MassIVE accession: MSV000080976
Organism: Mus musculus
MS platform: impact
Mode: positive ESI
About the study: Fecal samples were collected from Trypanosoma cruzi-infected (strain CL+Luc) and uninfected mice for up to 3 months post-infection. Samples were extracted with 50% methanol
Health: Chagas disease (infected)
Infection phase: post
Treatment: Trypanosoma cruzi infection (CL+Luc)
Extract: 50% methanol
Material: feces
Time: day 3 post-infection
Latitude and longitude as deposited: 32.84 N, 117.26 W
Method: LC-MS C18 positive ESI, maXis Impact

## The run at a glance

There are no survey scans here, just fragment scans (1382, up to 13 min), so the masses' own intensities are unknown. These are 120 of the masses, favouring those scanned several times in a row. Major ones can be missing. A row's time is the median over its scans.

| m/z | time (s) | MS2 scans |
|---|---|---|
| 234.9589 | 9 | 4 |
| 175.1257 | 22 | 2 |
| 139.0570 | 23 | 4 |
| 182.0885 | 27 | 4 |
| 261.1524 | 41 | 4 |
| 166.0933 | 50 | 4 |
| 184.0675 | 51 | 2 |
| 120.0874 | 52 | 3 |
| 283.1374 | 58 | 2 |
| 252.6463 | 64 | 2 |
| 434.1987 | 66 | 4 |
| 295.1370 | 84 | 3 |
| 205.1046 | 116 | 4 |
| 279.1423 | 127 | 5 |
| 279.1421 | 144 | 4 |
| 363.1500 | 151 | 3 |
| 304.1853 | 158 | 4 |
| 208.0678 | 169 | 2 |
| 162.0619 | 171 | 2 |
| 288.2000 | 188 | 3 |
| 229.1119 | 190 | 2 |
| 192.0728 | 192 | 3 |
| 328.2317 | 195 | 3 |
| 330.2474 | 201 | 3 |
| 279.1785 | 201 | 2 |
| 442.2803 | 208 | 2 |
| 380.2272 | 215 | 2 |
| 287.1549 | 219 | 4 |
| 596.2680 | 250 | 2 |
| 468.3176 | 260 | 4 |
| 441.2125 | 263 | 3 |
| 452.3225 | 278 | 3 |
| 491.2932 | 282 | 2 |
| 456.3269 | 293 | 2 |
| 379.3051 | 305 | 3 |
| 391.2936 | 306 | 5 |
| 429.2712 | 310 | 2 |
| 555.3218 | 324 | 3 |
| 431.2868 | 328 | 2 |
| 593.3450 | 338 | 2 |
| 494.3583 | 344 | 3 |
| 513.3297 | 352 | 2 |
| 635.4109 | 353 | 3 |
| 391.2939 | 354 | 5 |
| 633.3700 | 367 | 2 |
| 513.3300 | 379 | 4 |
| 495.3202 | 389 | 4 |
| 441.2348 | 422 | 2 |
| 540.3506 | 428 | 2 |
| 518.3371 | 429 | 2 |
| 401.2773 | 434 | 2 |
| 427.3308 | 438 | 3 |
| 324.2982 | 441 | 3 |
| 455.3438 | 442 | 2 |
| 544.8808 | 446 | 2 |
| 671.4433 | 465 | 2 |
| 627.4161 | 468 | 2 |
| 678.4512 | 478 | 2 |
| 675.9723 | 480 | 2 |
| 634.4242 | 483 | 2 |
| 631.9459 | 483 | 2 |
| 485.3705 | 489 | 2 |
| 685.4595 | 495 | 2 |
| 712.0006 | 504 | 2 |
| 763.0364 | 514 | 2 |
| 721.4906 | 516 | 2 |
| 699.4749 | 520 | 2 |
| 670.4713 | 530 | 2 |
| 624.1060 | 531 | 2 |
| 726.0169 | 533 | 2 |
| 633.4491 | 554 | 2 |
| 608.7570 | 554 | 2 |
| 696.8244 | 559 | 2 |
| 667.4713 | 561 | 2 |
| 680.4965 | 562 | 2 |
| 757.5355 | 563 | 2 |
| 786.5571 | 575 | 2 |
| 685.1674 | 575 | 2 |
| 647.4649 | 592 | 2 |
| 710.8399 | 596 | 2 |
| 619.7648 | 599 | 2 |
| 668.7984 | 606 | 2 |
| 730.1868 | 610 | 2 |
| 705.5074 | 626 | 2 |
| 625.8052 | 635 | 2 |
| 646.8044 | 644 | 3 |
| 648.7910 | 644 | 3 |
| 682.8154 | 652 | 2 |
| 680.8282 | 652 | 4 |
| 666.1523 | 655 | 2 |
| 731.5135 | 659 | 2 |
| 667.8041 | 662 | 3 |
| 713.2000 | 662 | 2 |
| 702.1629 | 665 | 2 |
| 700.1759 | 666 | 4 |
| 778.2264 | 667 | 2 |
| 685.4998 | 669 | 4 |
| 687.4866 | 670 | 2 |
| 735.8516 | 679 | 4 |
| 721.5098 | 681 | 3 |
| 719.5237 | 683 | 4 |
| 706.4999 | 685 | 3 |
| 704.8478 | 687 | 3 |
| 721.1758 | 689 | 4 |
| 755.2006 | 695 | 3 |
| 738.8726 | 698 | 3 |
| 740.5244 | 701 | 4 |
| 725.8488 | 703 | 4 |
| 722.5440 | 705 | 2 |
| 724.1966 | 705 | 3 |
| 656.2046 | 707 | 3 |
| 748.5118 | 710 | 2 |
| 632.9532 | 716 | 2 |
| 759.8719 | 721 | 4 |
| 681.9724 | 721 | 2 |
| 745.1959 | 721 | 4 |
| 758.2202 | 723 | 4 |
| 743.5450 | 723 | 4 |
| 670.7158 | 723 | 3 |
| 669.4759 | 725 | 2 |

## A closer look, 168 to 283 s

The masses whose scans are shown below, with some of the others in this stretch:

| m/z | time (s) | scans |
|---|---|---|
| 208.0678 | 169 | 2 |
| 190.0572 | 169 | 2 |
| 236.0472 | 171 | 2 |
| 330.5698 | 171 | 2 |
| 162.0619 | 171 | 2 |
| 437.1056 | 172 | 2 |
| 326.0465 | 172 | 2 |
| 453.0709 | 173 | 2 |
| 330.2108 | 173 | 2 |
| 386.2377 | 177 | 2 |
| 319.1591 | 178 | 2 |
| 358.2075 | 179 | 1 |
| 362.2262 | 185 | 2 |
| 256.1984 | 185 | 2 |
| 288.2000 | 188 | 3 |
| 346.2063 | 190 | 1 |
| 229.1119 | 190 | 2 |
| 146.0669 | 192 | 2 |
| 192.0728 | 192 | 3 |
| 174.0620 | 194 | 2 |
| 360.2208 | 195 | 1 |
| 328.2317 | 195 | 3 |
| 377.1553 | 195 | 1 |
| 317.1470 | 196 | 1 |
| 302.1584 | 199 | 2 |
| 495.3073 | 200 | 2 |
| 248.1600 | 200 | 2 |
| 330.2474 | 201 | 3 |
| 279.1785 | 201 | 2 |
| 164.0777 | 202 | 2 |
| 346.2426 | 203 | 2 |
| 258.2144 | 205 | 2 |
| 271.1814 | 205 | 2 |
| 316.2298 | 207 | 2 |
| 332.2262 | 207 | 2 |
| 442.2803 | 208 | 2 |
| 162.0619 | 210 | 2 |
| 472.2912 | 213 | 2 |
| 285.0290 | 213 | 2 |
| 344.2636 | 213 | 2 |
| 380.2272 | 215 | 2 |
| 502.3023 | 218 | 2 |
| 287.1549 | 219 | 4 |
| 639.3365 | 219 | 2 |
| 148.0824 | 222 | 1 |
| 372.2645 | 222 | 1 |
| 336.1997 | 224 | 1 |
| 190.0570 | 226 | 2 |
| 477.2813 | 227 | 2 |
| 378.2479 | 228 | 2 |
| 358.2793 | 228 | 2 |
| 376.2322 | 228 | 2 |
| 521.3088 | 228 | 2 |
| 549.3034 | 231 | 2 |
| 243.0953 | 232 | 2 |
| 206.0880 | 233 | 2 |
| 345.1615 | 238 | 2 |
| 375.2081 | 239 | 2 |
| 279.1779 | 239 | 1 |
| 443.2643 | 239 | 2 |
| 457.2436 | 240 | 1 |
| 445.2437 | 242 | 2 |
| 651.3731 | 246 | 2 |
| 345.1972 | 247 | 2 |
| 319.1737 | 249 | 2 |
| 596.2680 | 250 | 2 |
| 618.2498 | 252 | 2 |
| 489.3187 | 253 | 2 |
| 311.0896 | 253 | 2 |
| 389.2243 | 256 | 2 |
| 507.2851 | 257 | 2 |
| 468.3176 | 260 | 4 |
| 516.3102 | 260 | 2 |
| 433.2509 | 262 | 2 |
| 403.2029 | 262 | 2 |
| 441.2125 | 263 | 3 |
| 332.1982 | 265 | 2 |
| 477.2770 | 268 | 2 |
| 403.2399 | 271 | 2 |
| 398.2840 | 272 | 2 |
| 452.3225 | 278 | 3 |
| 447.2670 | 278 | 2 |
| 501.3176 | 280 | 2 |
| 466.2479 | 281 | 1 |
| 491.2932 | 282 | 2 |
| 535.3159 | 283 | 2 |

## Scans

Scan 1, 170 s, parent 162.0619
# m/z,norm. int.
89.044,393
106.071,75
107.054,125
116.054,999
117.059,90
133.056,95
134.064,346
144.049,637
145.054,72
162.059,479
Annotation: C6H12NO2S+; most likely C6H11NO2S as [M+H]+. No structure assigned. Estimated probability 0.83.
Fragment ions: 89.044 = C4H9S+ (loss of C2H3NO2); 106.071 = C4H12NS+ (loss of C2O2); 107.054 = C4H11OS+ (loss of C2HNO); 116.054 = C5H10NS+ (loss of CH2O2); 134.064 = C5H12NOS+ (loss of CO); 144.049 = C6H10NOS+ (loss of H2O); 162.059 = C6H12NO2S+ (precursor)

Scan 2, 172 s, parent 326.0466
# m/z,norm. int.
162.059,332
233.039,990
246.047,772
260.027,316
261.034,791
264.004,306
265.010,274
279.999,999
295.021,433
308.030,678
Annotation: Reads as metal adduct ion. Estimated probability 0.56.

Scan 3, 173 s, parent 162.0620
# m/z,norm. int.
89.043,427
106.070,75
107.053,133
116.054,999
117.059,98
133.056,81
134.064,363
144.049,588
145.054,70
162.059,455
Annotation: C6H12NO2S+; most likely C6H11NO2S as [M+H]+. No structure assigned. Estimated probability 0.83.
Fragment ions: 89.043 = C4H9S+ (loss of C2H3NO2); 106.070 = C4H12NS+ (loss of C2O2); 107.053 = C4H11OS+ (loss of C2HNO); 116.054 = C5H10NS+ (loss of CH2O2); 134.064 = C5H12NOS+ (loss of CO); 144.049 = C6H10NOS+ (loss of H2O); 162.059 = C6H12NO2S+ (precursor)

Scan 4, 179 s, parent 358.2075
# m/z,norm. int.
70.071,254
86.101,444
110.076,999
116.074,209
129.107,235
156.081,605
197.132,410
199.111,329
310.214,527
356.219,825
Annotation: Unknown.

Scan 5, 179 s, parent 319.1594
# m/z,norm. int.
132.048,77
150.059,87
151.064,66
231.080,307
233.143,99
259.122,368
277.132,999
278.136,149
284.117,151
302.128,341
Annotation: Reads as metal adduct ion. Estimated probability 0.55.

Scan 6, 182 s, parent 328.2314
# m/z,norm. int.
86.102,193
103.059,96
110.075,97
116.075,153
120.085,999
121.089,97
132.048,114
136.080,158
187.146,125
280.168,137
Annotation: Ranked ion formulas (unconfirmed): C18H34NO2S+ 0.10.

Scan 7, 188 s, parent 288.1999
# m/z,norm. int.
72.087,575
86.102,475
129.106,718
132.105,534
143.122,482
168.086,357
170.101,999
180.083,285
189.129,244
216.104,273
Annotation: Ion formula probably C18H26NO2+. Possibly formed in the source. Much of the strong signal is not assigned to this ion.

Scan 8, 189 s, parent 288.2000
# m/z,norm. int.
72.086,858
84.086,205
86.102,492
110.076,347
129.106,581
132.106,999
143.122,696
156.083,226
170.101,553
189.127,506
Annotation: Ion formula probably C18H26NO2+. Possibly formed in the source. Much of the strong signal is not assigned to this ion.

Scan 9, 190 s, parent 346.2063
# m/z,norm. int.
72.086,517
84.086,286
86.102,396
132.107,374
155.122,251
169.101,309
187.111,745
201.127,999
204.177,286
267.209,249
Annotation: No confident match or formula.

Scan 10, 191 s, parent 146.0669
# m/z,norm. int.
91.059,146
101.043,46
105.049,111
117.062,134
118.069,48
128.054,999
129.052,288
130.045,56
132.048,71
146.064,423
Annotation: C6H12NOS+; most likely C6H11NOS as [M+H]+. No structure assigned. Estimated probability 0.88.
Fragment ions: 91.059 = C4H11S+ (loss of C2HNO); 101.043 = C5H9S+ (loss of CH3NO); 118.069 = C5H12NS+ (loss of CO); 128.054 = C6H10NS+ (loss of H2O); 132.048 = C5H10NOS+ (loss of CH2); 146.064 = C6H12NOS+ (precursor)

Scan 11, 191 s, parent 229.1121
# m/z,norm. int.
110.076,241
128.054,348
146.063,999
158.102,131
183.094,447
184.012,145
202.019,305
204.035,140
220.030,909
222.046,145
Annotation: Not annotated.

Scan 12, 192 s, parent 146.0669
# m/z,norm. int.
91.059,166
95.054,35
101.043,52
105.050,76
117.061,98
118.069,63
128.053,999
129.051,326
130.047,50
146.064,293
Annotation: C6H12NOS+; most likely C6H11NOS as [M+H]+. No structure assigned. Estimated probability 0.88.
Fragment ions: 91.059 = C4H11S+ (loss of C2HNO); 101.043 = C5H9S+ (loss of CH3NO); 118.069 = C5H12NS+ (loss of CO); 128.053 = C6H10NS+ (loss of H2O); 146.064 = C6H12NOS+ (precursor)

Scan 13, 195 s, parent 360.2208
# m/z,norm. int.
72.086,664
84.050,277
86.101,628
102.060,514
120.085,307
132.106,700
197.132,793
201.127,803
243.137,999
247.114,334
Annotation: Not annotated.

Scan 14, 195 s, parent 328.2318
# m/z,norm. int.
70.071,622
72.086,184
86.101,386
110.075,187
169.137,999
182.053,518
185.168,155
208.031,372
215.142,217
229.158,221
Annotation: Ion formula probably C14H34NO7+. The call may need more than this one scan. Much of the strong signal is not assigned to this ion.

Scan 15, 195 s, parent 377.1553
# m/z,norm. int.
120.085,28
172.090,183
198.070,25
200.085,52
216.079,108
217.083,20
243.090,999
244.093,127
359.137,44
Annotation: Ranked ion formulas (unconfirmed): C19H25N2O4S+ 0.29.

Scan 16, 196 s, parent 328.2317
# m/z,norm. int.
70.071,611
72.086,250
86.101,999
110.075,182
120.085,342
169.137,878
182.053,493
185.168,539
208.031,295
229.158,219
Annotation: Ion formula probably C14H34NO7+. The call may need more than this one scan. Much of the strong signal is not assigned to this ion.

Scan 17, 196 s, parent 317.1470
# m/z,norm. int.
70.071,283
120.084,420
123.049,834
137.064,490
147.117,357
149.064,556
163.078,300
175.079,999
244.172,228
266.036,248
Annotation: Ion formula probably C15H22N2NaO4+. Another ion of the same compound would help confirm this. Much of the strong signal is not assigned to this ion.

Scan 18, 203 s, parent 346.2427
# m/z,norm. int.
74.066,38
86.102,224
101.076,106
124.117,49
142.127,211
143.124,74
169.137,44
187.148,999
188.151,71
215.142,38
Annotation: Ion formula probably C21H32NO3+. This scan alone may not settle the call. Estimated probability 0.59.
Fragment ions: 187.148 = C14H19+

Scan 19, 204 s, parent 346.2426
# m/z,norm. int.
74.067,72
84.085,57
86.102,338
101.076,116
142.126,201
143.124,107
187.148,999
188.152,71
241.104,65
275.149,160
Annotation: Ion formula probably C21H32NO3+. This scan alone may not settle the call. Estimated probability 0.52.
Fragment ions: 187.148 = C14H19+

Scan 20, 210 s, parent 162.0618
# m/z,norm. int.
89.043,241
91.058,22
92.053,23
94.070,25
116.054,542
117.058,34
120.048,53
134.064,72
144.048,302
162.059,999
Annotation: C6H12NO2S+; most likely C6H11NO2S as [M+H]+. No structure assigned. Estimated probability 0.85.
Fragment ions: 89.043 = C4H9S+ (loss of C2H3NO2); 92.053 = C3H10NS+ (loss of C3H2O2); 116.054 = C5H10NS+ (loss of CH2O2); 120.048 = C4H10NOS+ (loss of C2H2O); 134.064 = C5H12NOS+ (loss of CO); 144.048 = C6H10NOS+ (loss of H2O); 162.059 = C6H12NO2S+ (precursor)

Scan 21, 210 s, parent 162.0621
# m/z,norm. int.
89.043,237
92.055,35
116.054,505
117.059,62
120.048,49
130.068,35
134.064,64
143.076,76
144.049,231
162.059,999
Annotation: C6H12NO2S+; most likely C6H11NO2S as [M+H]+. No structure assigned. Estimated probability 0.84.
Fragment ions: 89.043 = C4H9S+ (loss of C2H3NO2); 92.055 = C3H10NS+ (loss of C3H2O2); 116.054 = C5H10NS+ (loss of CH2O2); 120.048 = C4H10NOS+ (loss of C2H2O); 134.064 = C5H12NOS+ (loss of CO); 144.049 = C6H10NOS+ (loss of H2O); 162.059 = C6H12NO2S+ (precursor)

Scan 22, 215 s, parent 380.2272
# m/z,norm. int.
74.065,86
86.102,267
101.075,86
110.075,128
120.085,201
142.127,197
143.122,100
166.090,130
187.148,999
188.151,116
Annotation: Ranked ion formulas (unconfirmed): C21H34NO3S+ 0.21.

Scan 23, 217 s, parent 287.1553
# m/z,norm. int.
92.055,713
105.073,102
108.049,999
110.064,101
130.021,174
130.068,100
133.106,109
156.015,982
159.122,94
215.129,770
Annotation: Unassigned.

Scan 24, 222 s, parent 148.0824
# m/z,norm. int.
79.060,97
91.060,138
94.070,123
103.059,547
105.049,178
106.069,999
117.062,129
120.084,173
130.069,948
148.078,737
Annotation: C6H14NOS+; most likely C6H13NOS as [M+H]+. No structure assigned. Estimated probability 0.83.
Fragment ions: 103.059 = C5H11S+ (loss of CH3NO); 106.069 = C4H12NS+ (loss of C2H2O); 120.084 = C5H14NS+ (loss of CO); 130.069 = C6H12NS+ (loss of H2O); 148.078 = C6H14NOS+ (precursor)

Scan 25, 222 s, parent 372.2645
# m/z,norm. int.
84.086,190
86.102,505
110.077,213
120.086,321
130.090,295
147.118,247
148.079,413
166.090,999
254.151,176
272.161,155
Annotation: No confident match or formula.

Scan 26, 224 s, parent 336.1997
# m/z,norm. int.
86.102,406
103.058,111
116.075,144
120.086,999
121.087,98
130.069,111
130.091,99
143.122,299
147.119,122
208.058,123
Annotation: No confident match or formula.

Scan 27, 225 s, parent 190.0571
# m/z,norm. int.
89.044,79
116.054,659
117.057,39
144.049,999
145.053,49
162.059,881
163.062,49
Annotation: C7H12NO3S+; most likely C7H11NO3S as [M+H]+. No structure assigned. Estimated probability 0.89. Likely class: Carboxylic acids and derivatives.
Fragment ions: 89.044 = C4H9S+; 116.054 = C5H10NS+ (loss of C2H2O3); 144.049 = C6H10NOS+ (loss of CH2O2); 162.059 = C6H12NO2S+ (loss of CO)

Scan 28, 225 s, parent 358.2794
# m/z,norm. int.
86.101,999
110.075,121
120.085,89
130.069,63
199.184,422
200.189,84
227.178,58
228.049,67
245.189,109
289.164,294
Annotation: Ion formula probably C20H40NO2S+. The call may need more than this one scan. Much of the strong signal is not assigned to this ion.

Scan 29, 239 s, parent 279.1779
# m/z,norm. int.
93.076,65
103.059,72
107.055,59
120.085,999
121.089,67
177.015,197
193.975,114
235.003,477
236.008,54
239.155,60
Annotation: Ion formula probably C20H23O+. Possibly formed in the source. Much of the strong signal is not assigned to this ion.

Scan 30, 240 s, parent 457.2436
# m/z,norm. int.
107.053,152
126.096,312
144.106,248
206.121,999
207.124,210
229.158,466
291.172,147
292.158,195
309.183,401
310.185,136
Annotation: Ion formula probably C19H33N6O7+. The call may need more than this one scan. Estimated probability 0.61.
Fragment ions: 206.121 = C12H16NO2+; 229.158 = C11H21N2O3+; 291.172 = C16H23N2O3+

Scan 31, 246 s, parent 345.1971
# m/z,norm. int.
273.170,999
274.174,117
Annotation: Ranked ion formulas (unconfirmed): C15H29N4O3S+ 0.08.

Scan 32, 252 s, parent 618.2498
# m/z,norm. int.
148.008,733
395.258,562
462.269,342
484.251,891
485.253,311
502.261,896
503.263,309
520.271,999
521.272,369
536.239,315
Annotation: Ion formula probably C26H46NNaO10PS+. Estimated probability 0.58.
Fragment ions: 148.008 = C4H6NO3S+
Chance of each structure for C26H46NO10PS [M+Na]+: CC(CCC(=O)NCCS(=O)(=O)O)C1CCC2C3C(O)CC4CC(OP(=O)(O)O)CCC4(C)C3CC(O)C12C, p=0.15; other, p=0.85

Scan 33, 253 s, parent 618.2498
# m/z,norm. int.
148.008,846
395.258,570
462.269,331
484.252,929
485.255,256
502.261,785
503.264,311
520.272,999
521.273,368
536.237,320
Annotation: Ion formula probably C26H46NNaO10PS+. Estimated probability 0.58.
Fragment ions: 520.272 = C26H43NNaO6S+ (loss of H3PO4)
Chance of each structure for C26H46NO10PS [M+Na]+: CC(CCC(=O)NCCS(=O)(=O)O)C1CCC2C3C(O)CC4CC(OP(=O)(O)O)CCC4(C)C3CC(O)C12C, p=0.15; other, p=0.85

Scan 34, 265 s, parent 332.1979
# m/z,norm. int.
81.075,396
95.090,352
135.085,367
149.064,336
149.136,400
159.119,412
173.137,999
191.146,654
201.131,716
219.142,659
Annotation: Not annotated.

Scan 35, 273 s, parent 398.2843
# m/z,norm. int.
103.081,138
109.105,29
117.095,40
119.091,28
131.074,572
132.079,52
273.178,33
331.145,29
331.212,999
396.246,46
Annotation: Ranked ion formulas (unconfirmed): C21H40N3O2S+ 0.48.

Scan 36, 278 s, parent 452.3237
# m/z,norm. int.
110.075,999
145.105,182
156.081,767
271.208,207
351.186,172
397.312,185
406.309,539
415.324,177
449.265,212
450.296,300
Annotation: No annotation.

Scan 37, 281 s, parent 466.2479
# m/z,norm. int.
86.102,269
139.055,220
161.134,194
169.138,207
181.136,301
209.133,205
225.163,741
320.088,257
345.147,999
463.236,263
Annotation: Unassigned.

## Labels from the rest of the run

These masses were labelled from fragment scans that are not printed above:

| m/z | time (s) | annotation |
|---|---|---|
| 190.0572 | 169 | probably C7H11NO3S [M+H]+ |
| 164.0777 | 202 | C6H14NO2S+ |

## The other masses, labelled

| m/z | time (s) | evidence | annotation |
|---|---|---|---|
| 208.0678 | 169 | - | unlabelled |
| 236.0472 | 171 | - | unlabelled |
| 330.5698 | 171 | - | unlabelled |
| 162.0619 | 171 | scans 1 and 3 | probably C6H11NO2S [M+H]+ |
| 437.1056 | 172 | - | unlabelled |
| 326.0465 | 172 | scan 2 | probably a metal adduct ion |
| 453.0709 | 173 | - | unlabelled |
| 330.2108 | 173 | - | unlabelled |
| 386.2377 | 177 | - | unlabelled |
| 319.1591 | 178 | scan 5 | probably a metal adduct ion |
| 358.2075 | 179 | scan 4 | unlabelled |
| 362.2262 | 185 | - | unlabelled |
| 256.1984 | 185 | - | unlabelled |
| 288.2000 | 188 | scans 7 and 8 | tentatively C18H26NO2+ (the spectrum may be mixed) |
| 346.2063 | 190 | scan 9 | unlabelled |
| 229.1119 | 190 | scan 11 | unlabelled |
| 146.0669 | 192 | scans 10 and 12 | probably C6H11NOS [M+H]+ |
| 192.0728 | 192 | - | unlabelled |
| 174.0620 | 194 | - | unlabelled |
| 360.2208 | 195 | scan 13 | unlabelled |
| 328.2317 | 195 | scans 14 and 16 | tentatively C14H34NO7+ (the spectrum may be mixed) |
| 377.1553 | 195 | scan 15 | unlabelled |
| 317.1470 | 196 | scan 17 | tentatively C15H22N2NaO4+ (the spectrum may be mixed) |
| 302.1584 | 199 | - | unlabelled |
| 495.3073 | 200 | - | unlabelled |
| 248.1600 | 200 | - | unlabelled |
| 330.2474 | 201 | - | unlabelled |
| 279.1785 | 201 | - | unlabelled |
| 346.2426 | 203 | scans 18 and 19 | tentatively C21H32NO3+ |
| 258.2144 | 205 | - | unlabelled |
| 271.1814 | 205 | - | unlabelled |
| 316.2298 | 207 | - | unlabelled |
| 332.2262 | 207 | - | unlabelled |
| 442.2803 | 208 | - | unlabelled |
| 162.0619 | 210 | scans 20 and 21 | probably C6H11NO2S [M+H]+ |
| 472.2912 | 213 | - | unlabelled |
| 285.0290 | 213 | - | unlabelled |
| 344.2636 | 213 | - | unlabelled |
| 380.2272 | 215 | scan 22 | unlabelled |
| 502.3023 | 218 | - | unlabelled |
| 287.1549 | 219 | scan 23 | unlabelled |
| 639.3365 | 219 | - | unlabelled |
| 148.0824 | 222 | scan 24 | probably C6H13NOS [M+H]+ |
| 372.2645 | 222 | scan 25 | unlabelled |
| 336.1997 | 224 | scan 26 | unlabelled |
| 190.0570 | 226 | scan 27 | probably C7H11NO3S [M+H]+ |
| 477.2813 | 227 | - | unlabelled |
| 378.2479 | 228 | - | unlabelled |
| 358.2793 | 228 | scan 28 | tentatively C20H40NO2S+ (the spectrum may be mixed) |
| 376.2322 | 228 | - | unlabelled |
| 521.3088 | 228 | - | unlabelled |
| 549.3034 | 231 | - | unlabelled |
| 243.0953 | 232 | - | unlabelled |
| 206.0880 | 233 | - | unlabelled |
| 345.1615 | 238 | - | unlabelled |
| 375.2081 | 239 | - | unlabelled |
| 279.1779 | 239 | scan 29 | tentatively C20H23O+ (the spectrum may be mixed) |
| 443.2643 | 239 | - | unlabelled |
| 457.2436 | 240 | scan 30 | tentatively C19H33N6O7+ |
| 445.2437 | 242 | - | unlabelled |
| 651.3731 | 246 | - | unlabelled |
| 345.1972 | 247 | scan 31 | unlabelled |
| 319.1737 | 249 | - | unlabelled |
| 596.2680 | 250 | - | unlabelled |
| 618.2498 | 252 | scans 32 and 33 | tentatively C26H46NNaO10PS+ |
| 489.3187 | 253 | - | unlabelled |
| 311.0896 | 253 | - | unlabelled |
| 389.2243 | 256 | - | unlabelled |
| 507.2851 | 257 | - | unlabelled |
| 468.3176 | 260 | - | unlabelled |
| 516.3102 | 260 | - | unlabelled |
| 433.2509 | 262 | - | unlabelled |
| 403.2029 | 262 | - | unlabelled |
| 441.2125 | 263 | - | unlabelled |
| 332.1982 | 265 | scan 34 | unlabelled |
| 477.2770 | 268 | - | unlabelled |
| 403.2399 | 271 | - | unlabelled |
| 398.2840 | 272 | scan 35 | unlabelled |
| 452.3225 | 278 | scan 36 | unlabelled |
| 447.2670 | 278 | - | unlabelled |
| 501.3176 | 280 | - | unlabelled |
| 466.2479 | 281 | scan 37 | unlabelled |
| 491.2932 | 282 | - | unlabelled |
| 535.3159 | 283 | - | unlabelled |